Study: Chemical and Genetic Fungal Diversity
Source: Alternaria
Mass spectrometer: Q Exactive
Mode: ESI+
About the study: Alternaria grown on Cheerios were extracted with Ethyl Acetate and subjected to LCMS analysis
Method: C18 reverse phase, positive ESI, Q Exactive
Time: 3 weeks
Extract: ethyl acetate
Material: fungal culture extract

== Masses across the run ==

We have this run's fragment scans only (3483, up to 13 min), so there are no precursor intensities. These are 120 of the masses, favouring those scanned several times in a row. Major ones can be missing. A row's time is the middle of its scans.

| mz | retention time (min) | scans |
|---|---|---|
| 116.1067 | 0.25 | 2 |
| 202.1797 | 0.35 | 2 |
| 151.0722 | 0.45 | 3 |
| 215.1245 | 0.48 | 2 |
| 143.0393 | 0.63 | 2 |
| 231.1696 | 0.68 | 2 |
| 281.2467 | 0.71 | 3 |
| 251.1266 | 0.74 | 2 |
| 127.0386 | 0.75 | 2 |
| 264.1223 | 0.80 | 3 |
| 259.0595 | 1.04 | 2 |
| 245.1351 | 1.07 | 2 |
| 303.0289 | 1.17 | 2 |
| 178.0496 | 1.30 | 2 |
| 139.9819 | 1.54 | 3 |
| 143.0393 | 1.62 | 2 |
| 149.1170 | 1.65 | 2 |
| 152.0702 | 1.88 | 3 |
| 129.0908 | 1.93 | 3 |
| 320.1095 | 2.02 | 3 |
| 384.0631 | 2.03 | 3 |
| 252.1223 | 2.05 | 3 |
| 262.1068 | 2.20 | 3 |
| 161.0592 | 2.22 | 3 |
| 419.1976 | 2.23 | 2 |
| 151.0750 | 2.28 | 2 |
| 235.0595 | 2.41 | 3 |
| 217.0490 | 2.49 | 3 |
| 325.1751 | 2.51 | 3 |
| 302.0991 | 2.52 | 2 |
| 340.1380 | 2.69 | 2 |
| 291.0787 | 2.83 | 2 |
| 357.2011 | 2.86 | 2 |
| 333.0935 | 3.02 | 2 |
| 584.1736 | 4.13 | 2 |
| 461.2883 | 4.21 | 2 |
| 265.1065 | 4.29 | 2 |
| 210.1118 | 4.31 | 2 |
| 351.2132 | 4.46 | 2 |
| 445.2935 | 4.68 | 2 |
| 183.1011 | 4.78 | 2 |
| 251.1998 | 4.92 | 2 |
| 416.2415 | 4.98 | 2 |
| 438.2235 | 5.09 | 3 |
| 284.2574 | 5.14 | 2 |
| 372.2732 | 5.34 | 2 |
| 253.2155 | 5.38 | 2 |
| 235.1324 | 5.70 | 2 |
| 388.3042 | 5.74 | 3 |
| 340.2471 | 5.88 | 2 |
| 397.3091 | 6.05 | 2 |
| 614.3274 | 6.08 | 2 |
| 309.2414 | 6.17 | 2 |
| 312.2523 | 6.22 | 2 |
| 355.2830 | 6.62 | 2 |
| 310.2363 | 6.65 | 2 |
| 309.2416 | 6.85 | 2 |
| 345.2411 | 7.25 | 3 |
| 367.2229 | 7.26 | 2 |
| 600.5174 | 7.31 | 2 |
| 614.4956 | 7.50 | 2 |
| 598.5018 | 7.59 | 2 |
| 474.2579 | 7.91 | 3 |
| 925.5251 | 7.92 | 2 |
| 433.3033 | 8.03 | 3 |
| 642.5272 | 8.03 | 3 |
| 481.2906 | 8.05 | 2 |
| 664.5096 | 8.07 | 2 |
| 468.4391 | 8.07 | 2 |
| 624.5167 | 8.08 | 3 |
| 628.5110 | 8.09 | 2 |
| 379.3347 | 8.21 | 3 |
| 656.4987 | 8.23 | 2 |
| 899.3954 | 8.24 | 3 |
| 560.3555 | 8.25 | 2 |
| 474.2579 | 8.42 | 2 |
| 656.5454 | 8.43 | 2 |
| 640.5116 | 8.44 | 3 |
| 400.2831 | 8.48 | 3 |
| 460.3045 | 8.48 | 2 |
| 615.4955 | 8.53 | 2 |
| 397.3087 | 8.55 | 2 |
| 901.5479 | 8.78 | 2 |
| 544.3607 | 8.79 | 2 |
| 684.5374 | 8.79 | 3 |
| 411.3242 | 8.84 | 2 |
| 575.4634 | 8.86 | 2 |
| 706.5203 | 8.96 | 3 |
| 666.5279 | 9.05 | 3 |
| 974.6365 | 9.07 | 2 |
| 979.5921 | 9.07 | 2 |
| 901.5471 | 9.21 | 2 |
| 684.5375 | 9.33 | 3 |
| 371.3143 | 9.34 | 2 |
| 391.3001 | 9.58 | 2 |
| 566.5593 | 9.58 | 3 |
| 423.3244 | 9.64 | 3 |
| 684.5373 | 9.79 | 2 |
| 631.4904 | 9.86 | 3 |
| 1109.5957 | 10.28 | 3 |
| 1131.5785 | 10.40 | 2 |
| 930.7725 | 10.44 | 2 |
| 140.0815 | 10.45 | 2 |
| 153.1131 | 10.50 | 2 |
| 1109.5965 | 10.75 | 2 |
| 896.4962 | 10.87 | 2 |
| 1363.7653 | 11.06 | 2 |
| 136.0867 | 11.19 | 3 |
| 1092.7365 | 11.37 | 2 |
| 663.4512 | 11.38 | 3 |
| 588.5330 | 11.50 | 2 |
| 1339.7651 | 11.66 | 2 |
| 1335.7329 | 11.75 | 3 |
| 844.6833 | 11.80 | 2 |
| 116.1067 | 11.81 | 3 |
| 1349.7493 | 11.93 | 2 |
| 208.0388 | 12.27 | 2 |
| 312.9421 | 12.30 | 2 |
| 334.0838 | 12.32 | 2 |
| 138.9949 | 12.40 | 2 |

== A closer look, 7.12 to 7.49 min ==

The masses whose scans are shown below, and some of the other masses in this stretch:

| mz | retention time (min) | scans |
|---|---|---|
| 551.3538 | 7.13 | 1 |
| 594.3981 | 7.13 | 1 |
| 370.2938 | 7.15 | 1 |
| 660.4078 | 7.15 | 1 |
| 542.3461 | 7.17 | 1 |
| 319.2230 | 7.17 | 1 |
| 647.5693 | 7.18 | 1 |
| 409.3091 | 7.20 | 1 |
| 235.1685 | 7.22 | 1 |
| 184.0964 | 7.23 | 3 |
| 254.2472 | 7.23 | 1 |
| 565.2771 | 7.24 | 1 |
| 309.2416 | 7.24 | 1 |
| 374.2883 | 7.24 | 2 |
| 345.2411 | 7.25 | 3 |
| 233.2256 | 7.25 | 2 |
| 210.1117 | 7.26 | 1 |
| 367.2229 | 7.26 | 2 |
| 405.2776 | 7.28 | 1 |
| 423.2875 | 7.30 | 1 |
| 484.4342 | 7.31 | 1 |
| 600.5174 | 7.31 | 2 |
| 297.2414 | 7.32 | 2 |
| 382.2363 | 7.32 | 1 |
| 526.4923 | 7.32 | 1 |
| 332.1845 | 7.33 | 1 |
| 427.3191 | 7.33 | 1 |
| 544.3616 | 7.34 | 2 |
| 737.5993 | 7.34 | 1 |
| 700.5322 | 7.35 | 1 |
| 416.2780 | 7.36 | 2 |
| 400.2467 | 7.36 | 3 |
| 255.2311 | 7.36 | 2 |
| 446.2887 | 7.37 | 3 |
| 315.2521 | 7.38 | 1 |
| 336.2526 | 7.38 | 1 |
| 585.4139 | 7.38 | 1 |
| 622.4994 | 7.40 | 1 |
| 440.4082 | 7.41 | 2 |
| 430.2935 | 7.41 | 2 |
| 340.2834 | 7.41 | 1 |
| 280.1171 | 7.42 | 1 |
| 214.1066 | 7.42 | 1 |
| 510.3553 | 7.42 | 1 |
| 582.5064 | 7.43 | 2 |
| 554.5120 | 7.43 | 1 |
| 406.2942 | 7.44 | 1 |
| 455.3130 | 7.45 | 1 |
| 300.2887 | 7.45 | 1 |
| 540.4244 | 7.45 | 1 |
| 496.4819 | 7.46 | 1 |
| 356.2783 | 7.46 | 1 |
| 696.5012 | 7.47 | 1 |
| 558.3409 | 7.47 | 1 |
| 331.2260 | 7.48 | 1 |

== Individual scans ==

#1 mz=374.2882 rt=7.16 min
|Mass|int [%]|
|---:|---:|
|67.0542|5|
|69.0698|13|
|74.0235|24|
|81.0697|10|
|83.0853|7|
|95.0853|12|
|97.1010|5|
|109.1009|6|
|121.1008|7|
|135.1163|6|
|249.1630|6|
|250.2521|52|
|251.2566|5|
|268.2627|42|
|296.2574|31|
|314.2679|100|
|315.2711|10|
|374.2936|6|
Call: Ion C20H40NO5+, likely [M+H]+ of C20H39NO5; structure open. Confidence 0.96. Likely class: Carboxylic acids and derivatives.
Ranked candidates for C20H39NO5 [M+H]+:
- CCCCCCCCCCCCCC(CC(O)C(N)C(=O)O)OC(C)=O (in silico) (0.12)
- something else (0.88)
Peak assignments:
- 314.2679 = C18H36NO3+
- 296.2574 = C18H34NO2+
- 268.2627 = C17H34NO+
- 250.2521 = C17H32N+
- 135.1163 = C10H15+
- 109.1009 = C8H13+
- 97.1010 = C7H13+
- 95.0853 = C7H11+
- 83.0853 = C6H11+
- 81.0697 = C6H9+
- 74.0235 = C2H4NO2+
- 69.0698 = C5H9+
- 67.0542 = C5H7+

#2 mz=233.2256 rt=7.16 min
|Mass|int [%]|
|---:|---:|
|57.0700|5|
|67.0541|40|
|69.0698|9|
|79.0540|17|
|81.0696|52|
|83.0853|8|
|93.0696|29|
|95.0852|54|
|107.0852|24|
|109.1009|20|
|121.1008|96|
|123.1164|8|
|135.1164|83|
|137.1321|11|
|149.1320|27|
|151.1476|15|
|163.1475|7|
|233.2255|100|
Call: Composition C17H29+; not identified further. Confidence 1.00.
Peak assignments:
- 233.2255 = precursor
- 163.1475 = C12H19+
- 151.1476 = C11H19+
- 149.1320 = C11H17+
- 137.1321 = C10H17+
- 135.1164 = C10H15+
- 123.1164 = C9H15+
- 109.1009 = C8H13+
- 107.0852 = C8H11+
- 95.0852 = C7H11+
- 93.0696 = C7H9+
- 83.0853 = C6H11+
- 81.0696 = C6H9+
- 79.0540 = C6H7+
- 69.0698 = C5H9+
- 67.0541 = C5H7+
- 57.0700 = C4H9+

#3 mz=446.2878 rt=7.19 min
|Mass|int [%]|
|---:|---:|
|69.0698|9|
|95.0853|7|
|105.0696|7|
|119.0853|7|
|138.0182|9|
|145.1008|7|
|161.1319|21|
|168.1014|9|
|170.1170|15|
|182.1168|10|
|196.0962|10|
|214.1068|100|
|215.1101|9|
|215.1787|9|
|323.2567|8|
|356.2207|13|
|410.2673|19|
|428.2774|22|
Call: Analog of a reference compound (CCC(C)c1c(O)c(C(=O)C2C3C(C)CC(C)CC3C=CC2C2(C)OC2C)c(O)n1C); mass difference +15.9949, +O. Likely C26H39NO5, observed as [M+H]+. The link is tentative.
Peak assignments:
- 428.2774 = C26H38NO4+
- 410.2673 = C26H36NO3+
- 356.2207 = C22H30NO3+
- 215.1787 = C16H23+
- 214.1068 = C10H16NO4+
- 196.0962 = C10H14NO3+
- 182.1168 = C10H16NO2+
- 170.1170 = C9H16NO2+
- 168.1014 = C9H14NO2+
- 161.1319 = C12H17+
- 145.1008 = C11H13+
- 119.0853 = C9H11+
- 105.0696 = C8H9+
- 95.0853 = C7H11+
- 69.0698 = C5H9+

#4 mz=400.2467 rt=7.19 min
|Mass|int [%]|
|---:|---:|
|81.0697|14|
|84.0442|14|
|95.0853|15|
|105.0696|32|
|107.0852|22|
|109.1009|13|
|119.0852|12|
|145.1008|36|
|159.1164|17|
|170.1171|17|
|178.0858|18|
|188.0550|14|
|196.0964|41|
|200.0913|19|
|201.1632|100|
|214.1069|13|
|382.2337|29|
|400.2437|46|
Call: C24H33NO4, [M+H]+: Altersetin or an isomer (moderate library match). C1C(C)CCC2C1C=CC(C=CC=CC)C2(C)C(O)=C1C(=O)C(C(C)O)N=C1O Ambiguous: CC=CC=CC1C=CC2CC(C)CCC2C1(C)C(=O)c1c(O)[nH]c(C(C)O)c1O fits too. Class: Organoheterocyclic compounds > Pyrrolines.
Peak assignments:
- 400.2437 = precursor
- 201.1632 = C15H21+
- 196.0964 = C10H14NO3+
- 178.0858 = C10H12NO2+
- 159.1164 = C12H15+
- 145.1008 = C11H13+
- 119.0852 = C9H11+
- 109.1009 = C8H13+
- 107.0852 = C8H11+
- 105.0696 = C8H9+
- 95.0853 = C7H11+
- 84.0442 = C4H6NO+
- 81.0697 = C6H9+

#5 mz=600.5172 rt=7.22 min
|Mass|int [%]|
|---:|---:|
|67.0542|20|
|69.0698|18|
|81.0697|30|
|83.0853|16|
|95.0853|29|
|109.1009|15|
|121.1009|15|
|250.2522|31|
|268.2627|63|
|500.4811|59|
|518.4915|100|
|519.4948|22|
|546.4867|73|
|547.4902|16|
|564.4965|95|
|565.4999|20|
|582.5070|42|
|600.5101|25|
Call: Ion C35H70NO6+, likely [M+H]+ of C35H69NO6; structure open. Confidence 0.92.
Peak assignments:
- 582.5070 = C35H68NO5+
- 564.4965 = C35H66NO4+
- 546.4867 = C35H64NO3+
- 518.4915 = C34H64NO2+
- 500.4811 = C34H62NO+
- 268.2627 = C17H34NO+
- 250.2522 = C17H32N+
- 109.1009 = C8H13+
- 95.0853 = C7H11+
- 83.0853 = C6H11+
- 81.0697 = C6H9+
- 69.0698 = C5H9+
- 67.0542 = C5H7+

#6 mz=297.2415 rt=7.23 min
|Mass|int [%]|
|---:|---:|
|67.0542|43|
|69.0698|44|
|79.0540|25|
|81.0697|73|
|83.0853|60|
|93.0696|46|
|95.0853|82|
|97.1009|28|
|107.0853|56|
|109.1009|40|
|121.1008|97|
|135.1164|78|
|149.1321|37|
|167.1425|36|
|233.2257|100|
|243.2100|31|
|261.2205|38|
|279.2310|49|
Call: Composition C18H33O3+; not identified further. Confidence 1.00.
Peak assignments:
- 279.2310 = C18H31O2+
- 261.2205 = C18H29O+
- 243.2100 = C18H27+
- 233.2257 = C17H29+
- 167.1425 = C11H19O+
- 149.1321 = C11H17+
- 135.1164 = C10H15+
- 109.1009 = C8H13+
- 107.0853 = C8H11+
- 97.1009 = C7H13+
- 95.0853 = C7H11+
- 93.0696 = C7H9+
- 83.0853 = C6H11+
- 81.0697 = C6H9+
- 79.0540 = C6H7+
- 69.0698 = C5H9+
- 67.0542 = C5H7+

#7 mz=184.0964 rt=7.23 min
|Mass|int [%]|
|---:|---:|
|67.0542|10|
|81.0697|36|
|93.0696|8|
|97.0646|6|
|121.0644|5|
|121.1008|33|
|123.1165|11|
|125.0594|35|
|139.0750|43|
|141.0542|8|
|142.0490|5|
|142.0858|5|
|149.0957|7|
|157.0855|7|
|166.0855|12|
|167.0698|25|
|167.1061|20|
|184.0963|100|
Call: Composition C9H14NO3+; not identified further. Confidence 1.00.
Ranked candidates for C9H13NO3 [M+H]+:
- 3-Aipta, CC(=O)C1=C(O)C(C(C)C)NC1=O (0.17)
- something else (0.83)
Peak assignments:
- 184.0963 = precursor
- 167.0698 = C9H11O3+
- 166.0855 = C9H12NO2+
- 157.0855 = C8H13O3+
- 142.0858 = C7H12NO2+
- 142.0490 = C6H8NO3+
- 141.0542 = C7H9O3+
- 139.0750 = C8H11O2+
- 125.0594 = C7H9O2+
- 121.0644 = C8H9O+
- 97.0646 = C6H9O+
- 93.0696 = C7H9+
- 81.0697 = C6H9+
- 67.0542 = C5H7+

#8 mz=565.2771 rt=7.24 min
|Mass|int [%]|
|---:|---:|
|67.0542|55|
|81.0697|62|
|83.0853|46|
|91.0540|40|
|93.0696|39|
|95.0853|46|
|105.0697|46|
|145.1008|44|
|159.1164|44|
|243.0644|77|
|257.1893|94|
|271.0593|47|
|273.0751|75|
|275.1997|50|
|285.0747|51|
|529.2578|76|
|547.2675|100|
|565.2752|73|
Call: Tentative composition C33H41O8+. Confidence 0.81.
Peak assignments:
- 565.2752 = precursor
- 547.2675 = C33H39O7+
- 529.2578 = C33H37O6+
- 285.0747 = C16H13O5+
- 275.1997 = C18H27O2+
- 273.0751 = C15H13O5+
- 271.0593 = C15H11O5+
- 257.1893 = C18H25O+
- 243.0644 = C14H11O4+
- 159.1164 = C12H15+
- 145.1008 = C11H13+
- 105.0697 = C8H9+
- 95.0853 = C7H11+
- 93.0696 = C7H9+
- 91.0540 = C7H7+
- 83.0853 = C6H11+
- 81.0697 = C6H9+
- 67.0542 = C5H7+

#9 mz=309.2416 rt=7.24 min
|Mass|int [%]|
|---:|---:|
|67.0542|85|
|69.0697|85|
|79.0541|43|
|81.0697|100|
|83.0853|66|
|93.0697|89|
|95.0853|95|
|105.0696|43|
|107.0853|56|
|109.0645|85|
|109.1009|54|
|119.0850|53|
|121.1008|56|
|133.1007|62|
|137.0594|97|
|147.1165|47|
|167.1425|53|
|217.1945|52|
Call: Composition C19H33O3+; not identified further. Confidence 1.00.
Peak assignments:
- 217.1945 = C16H25+
- 167.1425 = C11H19O+
- 147.1165 = C11H15+
- 137.0594 = C8H9O2+
- 133.1007 = C10H13+
- 119.0850 = C9H11+
- 109.1009 = C8H13+
- 109.0645 = C7H9O+
- 107.0853 = C8H11+
- 105.0696 = C8H9+
- 95.0853 = C7H11+
- 93.0697 = C7H9+
- 83.0853 = C6H11+
- 81.0697 = C6H9+
- 79.0541 = C6H7+
- 69.0697 = C5H9+
- 67.0542 = C5H7+

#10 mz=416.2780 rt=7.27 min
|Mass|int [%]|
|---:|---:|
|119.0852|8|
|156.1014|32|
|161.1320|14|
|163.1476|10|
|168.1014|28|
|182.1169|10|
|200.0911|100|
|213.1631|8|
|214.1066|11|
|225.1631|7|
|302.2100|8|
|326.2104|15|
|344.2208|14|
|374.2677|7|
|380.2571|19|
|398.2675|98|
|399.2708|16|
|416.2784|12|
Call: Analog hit: a known compound | CCC(C)c1c(O)c(C(=O)C2C3C(C)CC(C)CC3C=CC2C2(C)OC2C)c(O)n1C | [M+H]+ | delta -14.0157 | -CH2. That gives C25H37NO4 ([M+H]+). Likely change: one CH2 fewer (demethylated form or lower homolog).
Peak assignments:
- 416.2784 = precursor
- 398.2675 = C25H36NO3+
- 380.2571 = C25H34NO2+
- 374.2677 = C23H36NO3+
- 344.2208 = C21H30NO3+
- 326.2104 = C21H28NO2+
- 302.2100 = C19H28NO2+
- 225.1631 = C17H21+
- 214.1066 = C10H16NO4+
- 213.1631 = C16H21+
- 200.0911 = C9H14NO4+
- 182.1169 = C10H16NO2+
- 168.1014 = C9H14NO2+
- 163.1476 = C12H19+
- 161.1320 = C12H17+
- 156.1014 = C8H14NO2+
- 119.0852 = C9H11+

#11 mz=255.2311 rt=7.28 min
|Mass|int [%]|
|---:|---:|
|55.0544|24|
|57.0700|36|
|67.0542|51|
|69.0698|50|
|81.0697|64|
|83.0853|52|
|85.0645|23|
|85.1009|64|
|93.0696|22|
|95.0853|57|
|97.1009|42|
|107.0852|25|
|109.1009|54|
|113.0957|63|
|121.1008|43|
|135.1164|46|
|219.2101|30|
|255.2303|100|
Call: Ion C16H31O2+, likely [M+H]+ of C16H30O2; structure open. Confidence 0.95. Likely class: Fatty Acyls.
Peak assignments:
- 255.2303 = precursor
- 219.2101 = C16H27+
- 135.1164 = C10H15+
- 113.0957 = C7H13O+
- 109.1009 = C8H13+
- 107.0852 = C8H11+
- 97.1009 = C7H13+
- 95.0853 = C7H11+
- 93.0696 = C7H9+
- 85.1009 = C6H13+
- 85.0645 = C5H9O+
- 83.0853 = C6H11+
- 81.0697 = C6H9+
- 69.0698 = C5H9+
- 67.0542 = C5H7+
- 57.0700 = C4H9+
- 55.0544 = C4H7+

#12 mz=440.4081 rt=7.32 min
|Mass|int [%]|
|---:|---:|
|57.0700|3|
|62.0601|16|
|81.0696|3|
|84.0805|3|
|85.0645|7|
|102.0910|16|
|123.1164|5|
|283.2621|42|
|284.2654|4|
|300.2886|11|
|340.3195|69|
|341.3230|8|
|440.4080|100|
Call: Ion C27H54NO3+, likely [M+H]+ of C27H53NO3; structure open. Confidence 0.98. Likely class: Fatty Acyls.
Ranked candidates for C27H53NO3 [M+H]+:
- CCCCCCCCCCCCCCCC(=O)OCCN1C(C)(C)CC(O)CC1(C)C (in silico) (0.20)
- something else (0.80)
Peak assignments:
- 440.4080 = precursor
- 340.3195 = C21H42NO2+
- 300.2886 = C18H38NO2+
- 283.2621 = C18H35O2+
- 123.1164 = C9H15+
- 102.0910 = C5H12NO+
- 85.0645 = C5H9O+
- 84.0805 = C5H10N+
- 81.0696 = C6H9+
- 62.0601 = C2H8NO+
- 57.0700 = C4H9+

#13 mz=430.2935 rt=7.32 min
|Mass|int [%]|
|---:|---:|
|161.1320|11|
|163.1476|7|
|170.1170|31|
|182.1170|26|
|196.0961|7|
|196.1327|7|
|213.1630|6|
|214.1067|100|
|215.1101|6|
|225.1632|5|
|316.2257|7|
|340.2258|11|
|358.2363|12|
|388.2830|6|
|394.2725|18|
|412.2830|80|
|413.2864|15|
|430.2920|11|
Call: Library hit: CCC(C)c1c(O)c(C(=O)C2C3C(C)CC(C)CC3C=CC2C2(C)OC2C)c(O)n1C; C26H39NO4; [M+H]+.
Peak assignments:
- 430.2920 = precursor
- 412.2830 = C26H38NO3+
- 394.2725 = C26H36NO2+
- 388.2830 = C24H38NO3+
- 358.2363 = C22H32NO3+ (piece *C1C=CC2CC(C)CC(C)C2C1C(=O)c1c(O)c(C(C)CC)n(C)c1O)
- 340.2258 = C22H30NO2+
- 316.2257 = C20H30NO2+
- 225.1632 = C17H21+
- 214.1067 = C10H16NO4+
- 213.1630 = C16H21+
- 196.1327 = C11H18NO2+
- 196.0961 = C10H14NO3+ (piece *C(=O)c1c(O)c(C(C)CC)n(C)c1O)
- 182.1170 = C10H16NO2+
- 170.1170 = C9H16NO2+ (piece *c1c(O)c(C(C)CC)n(C)c1O)
- 163.1476 = C12H19+
- 161.1320 = C12H17+

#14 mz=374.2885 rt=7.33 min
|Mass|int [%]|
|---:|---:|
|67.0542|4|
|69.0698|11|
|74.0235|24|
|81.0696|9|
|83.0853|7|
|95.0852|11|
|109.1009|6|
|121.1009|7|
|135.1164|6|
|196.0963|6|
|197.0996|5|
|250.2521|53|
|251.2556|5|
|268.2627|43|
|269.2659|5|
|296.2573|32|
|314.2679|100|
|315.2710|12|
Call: Ion C20H40NO5+, likely [M+H]+ of C20H39NO5; structure open. Confidence 0.96. Likely class: Carboxylic acids and derivatives.
Ranked candidates for C20H39NO5 [M+H]+:
- CCCCCCCCCCCCCC(CC(O)C(N)C(=O)O)OC(C)=O (in silico) (0.12)
- something else (0.88)
Peak assignments:
- 314.2679 = C18H36NO3+
- 296.2573 = C18H34NO2+
- 268.2627 = C17H34NO+
- 250.2521 = C17H32N+
- 196.0963 = C10H14NO3+
- 135.1164 = C10H15+
- 109.1009 = C8H13+
- 95.0852 = C7H11+
- 83.0853 = C6H11+
- 81.0696 = C6H9+
- 74.0235 = C2H4NO2+
- 69.0698 = C5H9+
- 67.0542 = C5H7+

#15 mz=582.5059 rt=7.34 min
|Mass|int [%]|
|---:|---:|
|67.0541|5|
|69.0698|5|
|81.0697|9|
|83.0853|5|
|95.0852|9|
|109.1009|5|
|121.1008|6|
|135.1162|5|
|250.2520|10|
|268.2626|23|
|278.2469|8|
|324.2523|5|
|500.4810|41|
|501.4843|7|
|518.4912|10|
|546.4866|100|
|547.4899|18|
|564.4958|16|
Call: Composition C35H68NO5+; not identified further. Confidence 0.99.
Peak assignments:
- 564.4958 = C35H66NO4+
- 546.4866 = C35H64NO3+
- 518.4912 = C34H64NO2+
- 500.4810 = C34H62NO+
- 324.2523 = C19H34NO3+
- 278.2469 = C18H32NO+
- 268.2626 = C17H34NO+
- 250.2520 = C17H32N+
- 135.1162 = C10H15+
- 109.1009 = C8H13+
- 95.0852 = C7H11+
- 83.0853 = C6H11+
- 81.0697 = C6H9+
- 69.0698 = C5H9+
- 67.0541 = C5H7+

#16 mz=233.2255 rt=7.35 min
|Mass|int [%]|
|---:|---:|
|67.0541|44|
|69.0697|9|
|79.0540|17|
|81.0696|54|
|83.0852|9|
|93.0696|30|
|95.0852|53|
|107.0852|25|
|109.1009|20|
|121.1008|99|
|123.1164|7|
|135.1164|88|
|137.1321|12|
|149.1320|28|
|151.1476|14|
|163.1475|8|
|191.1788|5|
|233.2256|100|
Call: Composition C17H29+; not identified further. Confidence 1.00.
Peak assignments:
- 233.2256 = precursor
- 191.1788 = C14H23+
- 163.1475 = C12H19+
- 151.1476 = C11H19+
- 149.1320 = C11H17+
- 137.1321 = C10H17+
- 135.1164 = C10H15+
- 123.1164 = C9H15+
- 109.1009 = C8H13+
- 107.0852 = C8H11+
- 95.0852 = C7H11+
- 93.0696 = C7H9+
- 83.0852 = C6H11+
- 81.0696 = C6H9+
- 79.0540 = C6H7+
- 69.0697 = C5H9+
- 67.0541 = C5H7+

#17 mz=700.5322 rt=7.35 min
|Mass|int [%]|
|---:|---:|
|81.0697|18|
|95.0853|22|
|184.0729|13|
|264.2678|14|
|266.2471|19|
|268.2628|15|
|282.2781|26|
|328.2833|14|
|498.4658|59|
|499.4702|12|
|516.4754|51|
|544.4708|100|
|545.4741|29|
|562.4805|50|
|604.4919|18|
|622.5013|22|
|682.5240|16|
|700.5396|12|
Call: By mass alone: 95.0853 C7H11+, 81.0697 C6H9+.

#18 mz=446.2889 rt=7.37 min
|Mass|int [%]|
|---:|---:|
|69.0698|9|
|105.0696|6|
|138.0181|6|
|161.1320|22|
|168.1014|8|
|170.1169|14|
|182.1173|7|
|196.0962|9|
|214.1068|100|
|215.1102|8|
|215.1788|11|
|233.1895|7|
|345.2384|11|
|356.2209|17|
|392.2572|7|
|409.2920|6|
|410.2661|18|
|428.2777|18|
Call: Level 3: related to the [M+H]+ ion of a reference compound, CCC(C)c1c(O)c(C(=O)C2C3C(C)CC(C)CC3C=CC2C2(C)OC2C)c(O)n1C, with +O (+15.9949 Da). Ion C26H40NO5+, neutral C26H39NO5. The scaffold is a hypothesis.
Peak assignments:
- 428.2777 = C26H38NO4+
- 356.2209 = C22H30NO3+
- 233.1895 = C16H25O+
- 215.1788 = C16H23+
- 214.1068 = C10H16NO4+
- 196.0962 = C10H14NO3+
- 182.1173 = C10H16NO2+
- 170.1169 = C9H16NO2+
- 168.1014 = C9H14NO2+
- 161.1320 = C12H17+
- 105.0696 = C8H9+
- 69.0698 = C5H9+

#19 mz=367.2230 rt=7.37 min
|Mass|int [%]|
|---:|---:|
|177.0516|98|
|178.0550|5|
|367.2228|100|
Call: Tentative composition C22H32NaO3+. Confidence 0.81. Likely class: Prenol lipids.
Ranked candidates for C22H32O3 [M+Na]+:
- Tricycloalternarene 4a, COC1CCC(=O)C2=C1OC1(C)CC=C(C(C)CCC=C(C)C)C1C2 (0.19)
- Tricycloalternarene 4b, COC1CCC2=C(CC3C(C(C)CCC=C(C)C)=CCC3(C)O2)C1=O (0.16)
- something else (0.65)
Peak assignments:
- 367.2228 = precursor
- 177.0516 = C8H10NaO3+

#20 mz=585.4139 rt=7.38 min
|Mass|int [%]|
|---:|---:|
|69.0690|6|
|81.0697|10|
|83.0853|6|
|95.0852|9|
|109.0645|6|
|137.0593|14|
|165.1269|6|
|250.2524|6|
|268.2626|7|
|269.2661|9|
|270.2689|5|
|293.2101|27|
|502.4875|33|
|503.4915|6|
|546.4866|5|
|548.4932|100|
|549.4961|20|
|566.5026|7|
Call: Composition C36H57O6+; not identified further. This scan alone may not settle the call. Much of the strong signal is not assigned to this ion.

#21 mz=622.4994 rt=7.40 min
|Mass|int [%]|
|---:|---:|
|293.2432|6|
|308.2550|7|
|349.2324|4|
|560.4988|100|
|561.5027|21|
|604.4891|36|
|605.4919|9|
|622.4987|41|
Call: Ion C35H69NNaO6+, likely [M+Na]+ of C35H69NO6; structure open. Another ion of the same compound would help confirm this. Confidence 0.86.
Peak assignments:
- 622.4987 = precursor
- 604.4891 = C35H67NNaO5+
- 560.4988 = C34H67NNaO3+
- 308.2550 = C17H35NNaO2+

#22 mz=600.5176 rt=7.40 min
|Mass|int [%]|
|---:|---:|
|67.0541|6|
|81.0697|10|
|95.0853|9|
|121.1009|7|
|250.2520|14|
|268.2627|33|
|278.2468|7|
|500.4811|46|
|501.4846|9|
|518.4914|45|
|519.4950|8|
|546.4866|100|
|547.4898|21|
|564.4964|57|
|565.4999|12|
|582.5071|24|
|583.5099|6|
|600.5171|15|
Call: Ion C35H70NO6+, likely [M+H]+ of C35H69NO6; structure open. Confidence 0.93.
Peak assignments:
- 600.5171 = precursor
- 582.5071 = C35H68NO5+
- 564.4964 = C35H66NO4+
- 546.4866 = C35H64NO3+
- 518.4914 = C34H64NO2+
- 500.4811 = C34H62NO+
- 278.2468 = C18H32NO+
- 268.2627 = C17H34NO+
- 250.2520 = C17H32N+
- 95.0853 = C7H11+
- 81.0697 = C6H9+
- 67.0541 = C5H7+

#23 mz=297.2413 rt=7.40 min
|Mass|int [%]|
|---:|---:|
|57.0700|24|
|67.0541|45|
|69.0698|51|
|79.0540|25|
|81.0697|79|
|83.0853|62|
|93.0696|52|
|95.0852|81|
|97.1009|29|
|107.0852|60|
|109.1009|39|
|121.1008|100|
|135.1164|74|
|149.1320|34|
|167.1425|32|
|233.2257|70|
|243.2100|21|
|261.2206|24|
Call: Composition C18H33O3+; not identified further. Confidence 1.00.
Peak assignments:
- 261.2206 = C18H29O+
- 243.2100 = C18H27+
- 233.2257 = C17H29+
- 167.1425 = C11H19O+
- 149.1320 = C11H17+
- 135.1164 = C10H15+
- 109.1009 = C8H13+
- 107.0852 = C8H11+
- 97.1009 = C7H13+
- 95.0852 = C7H11+
- 93.0696 = C7H9+
- 83.0853 = C6H11+
- 81.0697 = C6H9+
- 79.0540 = C6H7+
- 69.0698 = C5H9+
- 67.0541 = C5H7+
- 57.0700 = C4H9+

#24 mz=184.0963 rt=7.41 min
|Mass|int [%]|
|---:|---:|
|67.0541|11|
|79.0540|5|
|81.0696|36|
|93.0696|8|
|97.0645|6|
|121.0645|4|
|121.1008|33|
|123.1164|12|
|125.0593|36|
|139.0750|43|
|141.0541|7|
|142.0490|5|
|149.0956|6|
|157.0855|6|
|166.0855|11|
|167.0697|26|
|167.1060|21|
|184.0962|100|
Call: Composition C9H14NO3+; not identified further. Confidence 1.00.
Ranked candidates for C9H13NO3 [M+H]+:
- 3-Aipta, CC(=O)C1=C(O)C(C(C)C)NC1=O (0.17)
- something else (0.83)
Peak assignments:
- 184.0962 = precursor
- 167.0697 = C9H11O3+
- 166.0855 = C9H12NO2+
- 157.0855 = C8H13O3+
- 142.0490 = C6H8NO3+
- 141.0541 = C7H9O3+
- 139.0750 = C8H11O2+
- 125.0593 = C7H9O2+
- 121.0645 = C8H9O+
- 97.0645 = C6H9O+
- 93.0696 = C7H9+
- 81.0696 = C6H9+
- 79.0540 = C6H7+
- 67.0541 = C5H7+

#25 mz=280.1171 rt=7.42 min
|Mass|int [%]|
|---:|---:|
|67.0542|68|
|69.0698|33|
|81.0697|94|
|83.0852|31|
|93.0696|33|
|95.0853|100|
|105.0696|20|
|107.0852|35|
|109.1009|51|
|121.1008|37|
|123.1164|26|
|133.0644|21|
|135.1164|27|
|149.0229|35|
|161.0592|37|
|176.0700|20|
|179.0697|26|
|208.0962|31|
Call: Tentative composition C14H18NO5+. Confidence 0.64.
Ranked candidates for C14H17NO5 [M+H]+:
- C=C1C(O)C2(C(=O)N1OC)C(=CCC)C=CC(=O)C2O (0.21)
- something else (0.79)
Peak assignments:
- 208.0962 = C11H14NO3+
- 179.0697 = C10H11O3+
- 176.0700 = C10H10NO2+
- 161.0592 = C10H9O2+
- 149.0229 = C8H5O3+
- 135.1164 = C10H15+
- 133.0644 = C9H9O+
- 123.1164 = C9H15+
- 109.1009 = C8H13+
- 107.0852 = C8H11+
- 105.0696 = C8H9+
- 95.0853 = C7H11+
- 93.0696 = C7H9+
- 83.0852 = C6H11+
- 81.0697 = C6H9+
- 69.0698 = C5H9+
- 67.0542 = C5H7+

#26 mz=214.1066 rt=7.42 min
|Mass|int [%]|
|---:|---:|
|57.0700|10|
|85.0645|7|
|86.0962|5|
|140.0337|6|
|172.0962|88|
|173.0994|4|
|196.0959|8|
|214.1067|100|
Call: Composition C10H16NO4+; not identified further. Confidence 1.00.
Peak assignments:
- 214.1067 = precursor
- 196.0959 = C10H14NO3+
- 172.0962 = C8H14NO3+
- 140.0337 = C6H6NO3+
- 86.0962 = C5H12N+
- 85.0645 = C5H9O+
- 57.0700 = C4H9+

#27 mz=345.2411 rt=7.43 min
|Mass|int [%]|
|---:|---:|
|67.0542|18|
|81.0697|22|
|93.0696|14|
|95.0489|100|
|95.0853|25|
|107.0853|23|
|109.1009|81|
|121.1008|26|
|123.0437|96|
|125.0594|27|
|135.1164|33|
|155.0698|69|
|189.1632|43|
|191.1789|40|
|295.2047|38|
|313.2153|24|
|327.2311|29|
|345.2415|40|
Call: Composition C22H33O3+; not identified further. Confidence 1.00. Likely class: Prenol lipids.
Peak assignments:
- 345.2415 = precursor
- 327.2311 = C22H31O2+
- 313.2153 = C21H29O2+
- 295.2047 = C21H27O+
- 191.1789 = C14H23+
- 189.1632 = C14H21+
- 155.0698 = C8H11O3+
- 135.1164 = C10H15+
- 125.0594 = C7H9O2+
- 123.0437 = C7H7O2+
- 109.1009 = C8H13+
- 107.0853 = C8H11+
- 95.0853 = C7H11+
- 95.0489 = C6H7O+
- 93.0696 = C7H9+
- 81.0697 = C6H9+
- 67.0542 = C5H7+

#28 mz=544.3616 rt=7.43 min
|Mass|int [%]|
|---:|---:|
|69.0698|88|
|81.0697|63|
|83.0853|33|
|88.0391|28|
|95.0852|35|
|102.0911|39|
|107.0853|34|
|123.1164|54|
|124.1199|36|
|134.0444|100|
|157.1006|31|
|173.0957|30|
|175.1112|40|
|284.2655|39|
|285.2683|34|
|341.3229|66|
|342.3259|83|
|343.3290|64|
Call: Ion C32H50NO6+, likely [M+H]+ of C32H49NO6; structure open. This scan alone may not settle the call. Confidence 0.84.
Peak assignments:
- 175.1112 = C12H15O+
- 173.0957 = C12H13O+
- 157.1006 = C12H13+
- 134.0444 = C4H8NO4+
- 123.1164 = C9H15+
- 107.0853 = C8H11+
- 102.0911 = C5H12NO+
- 95.0852 = C7H11+
- 88.0391 = C3H6NO2+
- 83.0853 = C6H11+
- 81.0697 = C6H9+
- 69.0698 = C5H9+

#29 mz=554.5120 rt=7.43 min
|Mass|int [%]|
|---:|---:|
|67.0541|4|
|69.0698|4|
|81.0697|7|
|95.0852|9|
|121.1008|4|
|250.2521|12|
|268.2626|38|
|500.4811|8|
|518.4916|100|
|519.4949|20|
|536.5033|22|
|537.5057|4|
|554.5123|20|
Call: Likely the lipid Cer 34:1;O3 (C34H67NO4, [M+H]+). Confidence 0.71.
Peak assignments:
- 554.5123 = precursor
- 536.5033 = C34H66NO3+
- 518.4916 = C34H64NO2+
- 500.4811 = C34H62NO+
- 268.2626 = C17H34NO+
- 250.2521 = C17H32N+
- 95.0852 = C7H11+
- 81.0697 = C6H9+
- 69.0698 = C5H9+
- 67.0541 = C5H7+

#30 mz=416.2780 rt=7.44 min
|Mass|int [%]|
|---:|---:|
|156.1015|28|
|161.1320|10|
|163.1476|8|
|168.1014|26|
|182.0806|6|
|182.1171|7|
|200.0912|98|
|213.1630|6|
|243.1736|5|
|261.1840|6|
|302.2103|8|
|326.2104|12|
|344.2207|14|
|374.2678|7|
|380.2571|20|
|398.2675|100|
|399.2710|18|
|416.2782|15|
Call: Level 3: related to the [M+H]+ ion of a known compound, CCC(C)c1c(O)c(C(=O)C2C3C(C)CC(C)CC3C=CC2C2(C)OC2C)c(O)n1C, with -CH2 (-14.0157 Da). That gives C25H37NO4 ([M+H]+). Most simply one CH2 fewer (demethylated form or lower homolog), position undetermined.
Peak assignments:
- 416.2782 = precursor
- 398.2675 = C25H36NO3+
- 380.2571 = C25H34NO2+
- 374.2678 = C23H36NO3+
- 344.2207 = C21H30NO3+
- 326.2104 = C21H28NO2+
- 302.2103 = C19H28NO2+
- 261.1840 = C17H25O2+
- 243.1736 = C17H23O+
- 213.1630 = C16H21+
- 200.0912 = C9H14NO4+
- 182.1171 = C10H16NO2+
- 182.0806 = C9H12NO3+
- 168.1014 = C9H14NO2+
- 163.1476 = C12H19+
- 161.1320 = C12H17+
- 156.1015 = C8H14NO2+

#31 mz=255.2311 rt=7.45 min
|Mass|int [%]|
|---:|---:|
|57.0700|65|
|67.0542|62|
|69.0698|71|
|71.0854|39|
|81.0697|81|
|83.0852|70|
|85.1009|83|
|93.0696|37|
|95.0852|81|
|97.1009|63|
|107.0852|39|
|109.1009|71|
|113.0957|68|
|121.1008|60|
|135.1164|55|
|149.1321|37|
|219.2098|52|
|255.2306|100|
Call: Composition C16H31O2+; not identified further. Confidence 1.00. Likely class: Fatty Acyls.
Peak assignments:
- 255.2306 = precursor
- 219.2098 = C16H27+
- 135.1164 = C10H15+
- 113.0957 = C7H13O+
- 109.1009 = C8H13+
- 107.0852 = C8H11+
- 97.1009 = C7H13+
- 95.0852 = C7H11+
- 93.0696 = C7H9+
- 85.1009 = C6H13+
- 83.0852 = C6H11+
- 81.0697 = C6H9+
- 71.0854 = C5H11+
- 69.0698 = C5H9+
- 67.0542 = C5H7+
- 57.0700 = C4H9+

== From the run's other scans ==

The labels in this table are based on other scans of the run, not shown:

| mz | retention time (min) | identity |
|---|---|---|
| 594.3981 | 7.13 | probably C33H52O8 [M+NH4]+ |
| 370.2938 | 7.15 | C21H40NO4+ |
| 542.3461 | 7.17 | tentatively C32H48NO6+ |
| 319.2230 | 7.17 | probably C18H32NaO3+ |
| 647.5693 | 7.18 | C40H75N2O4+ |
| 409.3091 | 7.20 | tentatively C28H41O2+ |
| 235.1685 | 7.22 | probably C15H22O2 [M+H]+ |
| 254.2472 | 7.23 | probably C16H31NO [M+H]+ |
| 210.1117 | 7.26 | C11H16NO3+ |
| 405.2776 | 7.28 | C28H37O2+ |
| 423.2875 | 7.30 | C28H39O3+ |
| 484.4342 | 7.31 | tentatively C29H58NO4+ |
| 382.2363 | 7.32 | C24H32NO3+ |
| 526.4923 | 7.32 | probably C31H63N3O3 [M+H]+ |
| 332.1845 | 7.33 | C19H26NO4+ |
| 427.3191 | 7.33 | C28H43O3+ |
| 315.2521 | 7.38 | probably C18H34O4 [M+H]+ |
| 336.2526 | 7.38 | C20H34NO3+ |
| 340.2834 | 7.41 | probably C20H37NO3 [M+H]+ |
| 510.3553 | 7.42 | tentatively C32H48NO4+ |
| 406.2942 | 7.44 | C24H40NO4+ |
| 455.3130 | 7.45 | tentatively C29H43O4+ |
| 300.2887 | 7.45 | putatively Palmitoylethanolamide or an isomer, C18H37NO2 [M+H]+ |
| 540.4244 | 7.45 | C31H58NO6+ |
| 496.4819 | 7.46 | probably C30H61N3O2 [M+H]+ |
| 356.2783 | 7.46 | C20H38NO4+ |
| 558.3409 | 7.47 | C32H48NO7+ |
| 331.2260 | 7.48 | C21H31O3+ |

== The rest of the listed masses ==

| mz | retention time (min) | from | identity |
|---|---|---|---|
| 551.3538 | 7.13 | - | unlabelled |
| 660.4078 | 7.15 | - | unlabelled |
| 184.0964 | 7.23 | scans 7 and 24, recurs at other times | C9H14NO3+ (perhaps background, or a peak's tail) |
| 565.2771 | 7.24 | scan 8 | tentatively C33H41O8+ |
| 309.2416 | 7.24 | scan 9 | C19H33O3+ |
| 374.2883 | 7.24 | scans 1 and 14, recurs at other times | probably C20H39NO5 [M+H]+ (perhaps background, or a peak's tail) |
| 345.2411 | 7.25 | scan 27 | C22H33O3+ |
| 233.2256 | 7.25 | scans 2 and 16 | C17H29+ |
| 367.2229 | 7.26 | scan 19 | tentatively C22H32NaO3+ |
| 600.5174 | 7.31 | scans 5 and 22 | probably C35H69NO6 [M+H]+ |
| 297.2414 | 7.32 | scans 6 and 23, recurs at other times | C18H33O3+ (perhaps background, or a peak's tail) |
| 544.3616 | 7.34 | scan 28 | probably C32H49NO6 [M+H]+ |
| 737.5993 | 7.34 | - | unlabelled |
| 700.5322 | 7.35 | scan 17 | unlabelled |
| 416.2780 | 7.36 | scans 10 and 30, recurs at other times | probably C25H37NO4 [M+H]+ (perhaps background, or a peak's tail) |
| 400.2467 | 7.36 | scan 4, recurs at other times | tentatively Altersetin or an isomer, C24H33NO4 [M+H]+ (perhaps background, or a peak's tail) |
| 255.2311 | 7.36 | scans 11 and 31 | probably C16H30O2 [M+H]+ |
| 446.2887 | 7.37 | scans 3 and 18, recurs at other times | probably C26H39NO5 [M+H]+ (perhaps background, or a peak's tail) |
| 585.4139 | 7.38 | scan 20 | probably C36H57O6+ (the spectrum may be mixed) |
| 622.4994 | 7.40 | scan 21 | probably C35H69NO6 [M+Na]+ |
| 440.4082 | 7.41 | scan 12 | probably C27H53NO3 [M+H]+ |
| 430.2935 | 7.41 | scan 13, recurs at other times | putatively CCC(C)c1c(O)c(C(=O)C2C3C(C)CC(C)CC3C=CC2C2(C)OC2C)c(O)n1C, C26H39NO4 [M+H]+ (perhaps background, or a peak's tail) |
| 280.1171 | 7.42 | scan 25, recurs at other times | tentatively C14H18NO5+ (perhaps background, or a peak's tail) |
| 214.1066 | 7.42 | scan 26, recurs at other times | C10H16NO4+ (perhaps background, or a peak's tail) |
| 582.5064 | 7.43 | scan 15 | C35H68NO5+ |
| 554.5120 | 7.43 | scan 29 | likely Cer 34:1;O3, C34H67NO4 [M+H]+ |
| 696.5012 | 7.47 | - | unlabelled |